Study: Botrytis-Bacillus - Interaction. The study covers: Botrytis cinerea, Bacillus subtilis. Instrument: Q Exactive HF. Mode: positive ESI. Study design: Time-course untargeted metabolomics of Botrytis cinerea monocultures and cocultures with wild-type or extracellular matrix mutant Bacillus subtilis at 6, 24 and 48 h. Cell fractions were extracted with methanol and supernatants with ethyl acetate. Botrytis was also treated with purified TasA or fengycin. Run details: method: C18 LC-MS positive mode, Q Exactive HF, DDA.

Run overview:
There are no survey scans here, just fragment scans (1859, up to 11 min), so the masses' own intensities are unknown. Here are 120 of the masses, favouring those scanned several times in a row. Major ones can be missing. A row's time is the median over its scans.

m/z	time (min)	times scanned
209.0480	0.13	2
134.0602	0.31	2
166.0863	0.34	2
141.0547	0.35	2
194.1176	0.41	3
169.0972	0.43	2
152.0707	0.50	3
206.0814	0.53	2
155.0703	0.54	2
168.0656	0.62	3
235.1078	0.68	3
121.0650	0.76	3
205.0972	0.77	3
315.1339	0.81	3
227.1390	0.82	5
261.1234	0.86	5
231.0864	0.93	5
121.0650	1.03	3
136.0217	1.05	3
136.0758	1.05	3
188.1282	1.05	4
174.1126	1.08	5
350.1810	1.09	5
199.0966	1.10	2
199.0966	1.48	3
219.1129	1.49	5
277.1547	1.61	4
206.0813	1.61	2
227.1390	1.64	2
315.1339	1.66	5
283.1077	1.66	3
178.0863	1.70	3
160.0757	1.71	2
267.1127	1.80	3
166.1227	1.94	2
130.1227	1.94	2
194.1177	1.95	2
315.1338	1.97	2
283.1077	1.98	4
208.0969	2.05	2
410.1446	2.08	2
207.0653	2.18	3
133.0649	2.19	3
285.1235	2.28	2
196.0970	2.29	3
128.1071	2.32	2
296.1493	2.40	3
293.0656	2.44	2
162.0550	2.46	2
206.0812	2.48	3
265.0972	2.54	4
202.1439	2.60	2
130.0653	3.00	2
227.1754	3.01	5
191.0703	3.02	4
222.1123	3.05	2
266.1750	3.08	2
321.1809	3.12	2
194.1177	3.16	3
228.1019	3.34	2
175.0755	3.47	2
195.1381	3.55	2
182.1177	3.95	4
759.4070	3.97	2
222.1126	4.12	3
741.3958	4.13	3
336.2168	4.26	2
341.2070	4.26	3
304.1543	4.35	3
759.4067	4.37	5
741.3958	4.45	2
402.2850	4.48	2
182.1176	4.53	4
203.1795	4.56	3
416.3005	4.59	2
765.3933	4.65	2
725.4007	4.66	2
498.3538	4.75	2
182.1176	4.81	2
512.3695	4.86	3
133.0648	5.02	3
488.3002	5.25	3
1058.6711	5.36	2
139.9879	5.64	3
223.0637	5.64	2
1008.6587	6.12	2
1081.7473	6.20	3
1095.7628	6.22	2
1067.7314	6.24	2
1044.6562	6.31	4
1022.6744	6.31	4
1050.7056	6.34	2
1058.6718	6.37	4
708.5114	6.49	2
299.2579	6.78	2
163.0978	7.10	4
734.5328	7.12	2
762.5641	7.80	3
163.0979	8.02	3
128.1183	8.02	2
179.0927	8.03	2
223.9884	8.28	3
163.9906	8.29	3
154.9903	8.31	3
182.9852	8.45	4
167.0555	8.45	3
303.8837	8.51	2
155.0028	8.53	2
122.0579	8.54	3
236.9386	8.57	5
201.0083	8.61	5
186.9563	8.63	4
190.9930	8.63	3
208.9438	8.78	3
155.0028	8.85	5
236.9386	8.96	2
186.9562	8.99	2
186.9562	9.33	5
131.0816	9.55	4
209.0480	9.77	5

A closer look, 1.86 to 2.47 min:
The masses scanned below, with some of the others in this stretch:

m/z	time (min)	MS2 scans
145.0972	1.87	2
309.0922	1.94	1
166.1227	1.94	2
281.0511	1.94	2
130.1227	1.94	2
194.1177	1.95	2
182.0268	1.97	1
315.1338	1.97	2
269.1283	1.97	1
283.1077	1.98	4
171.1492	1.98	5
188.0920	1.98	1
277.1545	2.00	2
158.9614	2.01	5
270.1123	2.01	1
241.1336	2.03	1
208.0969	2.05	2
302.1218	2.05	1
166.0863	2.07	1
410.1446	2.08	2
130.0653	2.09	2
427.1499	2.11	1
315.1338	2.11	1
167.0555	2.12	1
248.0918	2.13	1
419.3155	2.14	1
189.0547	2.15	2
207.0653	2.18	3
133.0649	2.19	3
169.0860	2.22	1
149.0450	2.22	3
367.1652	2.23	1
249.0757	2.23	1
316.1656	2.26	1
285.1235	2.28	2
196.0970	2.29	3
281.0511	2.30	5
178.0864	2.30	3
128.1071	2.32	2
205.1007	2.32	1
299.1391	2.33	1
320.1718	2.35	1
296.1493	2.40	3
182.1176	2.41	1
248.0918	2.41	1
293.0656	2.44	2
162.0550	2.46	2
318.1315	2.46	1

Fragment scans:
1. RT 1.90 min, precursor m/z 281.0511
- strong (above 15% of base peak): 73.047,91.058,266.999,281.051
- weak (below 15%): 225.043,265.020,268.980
Likely siloxane background ion. Confidence 0.95.

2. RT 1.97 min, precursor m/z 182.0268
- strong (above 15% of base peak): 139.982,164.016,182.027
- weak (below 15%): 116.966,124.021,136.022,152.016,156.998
Likely formula C8H7NO2S ([M+H]+, ion C8H8NO2S+). Confidence 0.89.
Candidates for C8H7NO2S [M+H]+, with the chance of each: 0.21 OCc1ccc(-c2nccs2)o1 (in silico); 0.79 other

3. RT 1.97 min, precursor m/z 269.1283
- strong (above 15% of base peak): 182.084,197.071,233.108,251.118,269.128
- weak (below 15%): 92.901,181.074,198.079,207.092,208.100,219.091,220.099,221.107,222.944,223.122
[M+H]+ of C16H16N2O2; a weak lead is 5-(9H-pyrido[3,4-b]indol-1-yl)pent-2-ene-1,5-diol, OCC=CCC(O)c1nccc2c1[nH]c1ccccc12 or something close to it. Confidence 0.51. Likely class: Harmala alkaloids.
Candidates for C16H16N2O2 [M+H]+, with the chance of each: 0.34 5-(9H-pyrido[3,4-b]indol-1-yl)pent-2-ene-1,5-diol, OCC=CCC(O)c1nccc2c1[nH]c1ccccc12; 0.05 C=C(CO)CC(O)c1nccc2c1[nH]c1ccccc12 (in silico); 0.04 [(2R,5S)-5-(9H-pyrido[3,4-b]indol-1-yl)oxolan-2-yl]methanol, OCC1CCC(c2nccc3c2[nH]c2ccccc23)O1; 0.57 other

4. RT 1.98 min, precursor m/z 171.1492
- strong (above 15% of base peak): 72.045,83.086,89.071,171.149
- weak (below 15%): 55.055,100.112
Likely formula C9H18N2O ([M+H]+, ion C9H19N2O+). Confidence 0.90.
Candidates for C9H18N2O [M+H]+, with the chance of each: 0.28 3-Cyclohexyl-1,1-dimethylurea, CN(C)C(=O)NC1CCCCC1; 0.72 other

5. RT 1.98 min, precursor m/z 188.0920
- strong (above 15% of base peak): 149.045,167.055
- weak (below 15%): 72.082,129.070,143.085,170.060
Likely siloxane background ion. Confidence 0.95.

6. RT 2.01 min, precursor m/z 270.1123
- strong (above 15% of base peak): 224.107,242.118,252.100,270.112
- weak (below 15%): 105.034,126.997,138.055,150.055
Likely formula C16H15NO3 ([M+H]+, ion C16H16NO3+). Confidence 0.86.
Candidates for C16H15NO3 [M+H]+, with the chance of each: 0.17 N-Benzoyl-l-phenylalanine, O=C(NC(Cc1ccccc1)C(=O)O)c1ccccc1; 0.04 CC1OC(=O)C2=C1N1CCc3ccccc3C1CC2=O; 0.79 other

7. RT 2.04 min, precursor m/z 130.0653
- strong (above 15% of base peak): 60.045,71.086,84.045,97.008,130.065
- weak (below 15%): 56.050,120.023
Tentative composition C9H8N+. This scan alone may not settle the call. Some main peaks are unassigned, so the spectrum may be mixed.

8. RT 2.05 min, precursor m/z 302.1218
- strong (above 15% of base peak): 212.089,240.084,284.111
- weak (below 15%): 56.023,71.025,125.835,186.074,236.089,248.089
The ion is C16H17N2O4+. What was isolated is the M+1 isotope of that ion.

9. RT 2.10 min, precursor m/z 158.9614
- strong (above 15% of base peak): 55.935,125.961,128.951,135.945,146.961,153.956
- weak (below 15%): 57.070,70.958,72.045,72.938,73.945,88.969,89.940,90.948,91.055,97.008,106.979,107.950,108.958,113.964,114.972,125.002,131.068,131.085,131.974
Likely salt cluster ion. Confidence 0.80.

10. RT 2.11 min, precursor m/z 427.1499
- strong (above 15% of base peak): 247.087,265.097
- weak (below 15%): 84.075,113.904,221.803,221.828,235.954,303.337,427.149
Tentative composition C22H23N2O7+. Confidence 0.83.

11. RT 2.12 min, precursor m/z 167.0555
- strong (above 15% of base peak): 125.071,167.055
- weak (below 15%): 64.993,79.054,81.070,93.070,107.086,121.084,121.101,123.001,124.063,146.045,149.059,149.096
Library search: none. No confident formula.

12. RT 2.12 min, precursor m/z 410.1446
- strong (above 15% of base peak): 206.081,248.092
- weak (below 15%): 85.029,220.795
Fragment formulas: 248.092 C13H14NO4+, 206.081 C11H12NO3+, 85.029 C4H5O2+. Likely formula C19H23NO9 ([M+H]+, ion C19H24NO9+). Confidence 0.88.

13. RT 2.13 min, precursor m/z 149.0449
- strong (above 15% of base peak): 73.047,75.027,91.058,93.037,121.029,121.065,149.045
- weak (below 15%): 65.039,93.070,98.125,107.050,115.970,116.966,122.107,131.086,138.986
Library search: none. No confident formula.

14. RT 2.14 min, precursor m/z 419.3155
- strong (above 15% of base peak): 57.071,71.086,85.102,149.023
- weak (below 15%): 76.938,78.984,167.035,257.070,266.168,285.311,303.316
Likely formula C26H42O4 ([M+H]+, ion C26H43O4+). Confidence 0.97. Likely class: Benzene and substituted derivatives.

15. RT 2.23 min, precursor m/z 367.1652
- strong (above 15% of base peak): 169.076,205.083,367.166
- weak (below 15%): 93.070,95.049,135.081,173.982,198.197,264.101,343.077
Tentative composition C21H23N2O4+. Confidence 0.55.

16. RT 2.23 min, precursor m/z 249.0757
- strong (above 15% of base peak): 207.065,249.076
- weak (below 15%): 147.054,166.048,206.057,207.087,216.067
Tentative composition C13H13O5+. Another ion of the same compound would help confirm this. Confidence 0.67.

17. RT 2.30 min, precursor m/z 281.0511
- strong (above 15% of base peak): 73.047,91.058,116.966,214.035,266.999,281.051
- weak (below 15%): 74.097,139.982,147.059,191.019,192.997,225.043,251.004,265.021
Likely siloxane background ion. Confidence 0.95.

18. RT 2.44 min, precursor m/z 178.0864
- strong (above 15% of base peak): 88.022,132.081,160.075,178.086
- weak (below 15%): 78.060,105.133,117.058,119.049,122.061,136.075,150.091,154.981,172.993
Fragments: 160.075 C10H10NO+, 132.081 C9H10N+. The ion is C10H12NO2+. Confidence 0.99.

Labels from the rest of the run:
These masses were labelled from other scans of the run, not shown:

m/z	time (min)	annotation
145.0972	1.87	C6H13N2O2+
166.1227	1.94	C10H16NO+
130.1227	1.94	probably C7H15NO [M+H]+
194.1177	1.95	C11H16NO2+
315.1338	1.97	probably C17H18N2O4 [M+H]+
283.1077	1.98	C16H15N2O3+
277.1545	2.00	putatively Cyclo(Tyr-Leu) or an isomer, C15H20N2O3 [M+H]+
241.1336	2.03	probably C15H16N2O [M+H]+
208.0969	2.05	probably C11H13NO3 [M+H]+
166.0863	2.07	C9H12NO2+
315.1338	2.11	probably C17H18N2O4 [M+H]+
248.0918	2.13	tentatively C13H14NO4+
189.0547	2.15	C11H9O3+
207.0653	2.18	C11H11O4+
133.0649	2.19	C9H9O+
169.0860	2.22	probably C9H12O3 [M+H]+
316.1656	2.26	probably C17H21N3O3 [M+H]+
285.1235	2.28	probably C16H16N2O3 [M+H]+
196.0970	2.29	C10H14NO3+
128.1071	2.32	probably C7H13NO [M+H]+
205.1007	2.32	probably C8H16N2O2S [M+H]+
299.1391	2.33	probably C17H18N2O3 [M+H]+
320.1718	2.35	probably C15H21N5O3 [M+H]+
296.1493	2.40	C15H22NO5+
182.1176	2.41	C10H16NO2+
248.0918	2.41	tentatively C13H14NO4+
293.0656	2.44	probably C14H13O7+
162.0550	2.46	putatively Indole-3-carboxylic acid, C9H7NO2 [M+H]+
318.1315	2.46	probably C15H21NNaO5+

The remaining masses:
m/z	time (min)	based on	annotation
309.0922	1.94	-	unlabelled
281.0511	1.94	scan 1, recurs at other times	probably a siloxane background ion (perhaps background, or a peak's tail)
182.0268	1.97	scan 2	probably C8H7NO2S [M+H]+
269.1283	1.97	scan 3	tentatively 5-(9H-pyrido[3,4-b]indol-1-yl)pent-2-ene-1,5-diol or an isomer, C16H16N2O2 [M+H]+
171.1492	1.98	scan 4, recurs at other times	probably C9H18N2O [M+H]+ (perhaps background, or a peak's tail)
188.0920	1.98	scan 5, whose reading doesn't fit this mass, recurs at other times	unlabelled (perhaps background, or a peak's tail)
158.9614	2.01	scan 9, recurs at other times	probably a salt cluster ion (perhaps background, or a peak's tail)
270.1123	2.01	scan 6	probably C16H15NO3 [M+H]+
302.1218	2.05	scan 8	perhaps an isotope peak of C16H17N2O4+
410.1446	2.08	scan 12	probably C19H23NO9 [M+H]+
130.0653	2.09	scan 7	tentatively C9H8N+ (the spectrum may be mixed)
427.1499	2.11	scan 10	tentatively C22H23N2O7+
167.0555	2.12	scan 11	unlabelled
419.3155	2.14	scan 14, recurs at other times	probably C26H42O4 [M+H]+ (perhaps background, or a peak's tail)
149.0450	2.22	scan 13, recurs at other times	unlabelled (perhaps background, or a peak's tail)
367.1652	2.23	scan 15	tentatively C21H23N2O4+
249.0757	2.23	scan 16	tentatively C13H13O5+
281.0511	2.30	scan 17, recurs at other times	probably a siloxane background ion (perhaps background, or a peak's tail)
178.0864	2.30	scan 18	C10H12NO2+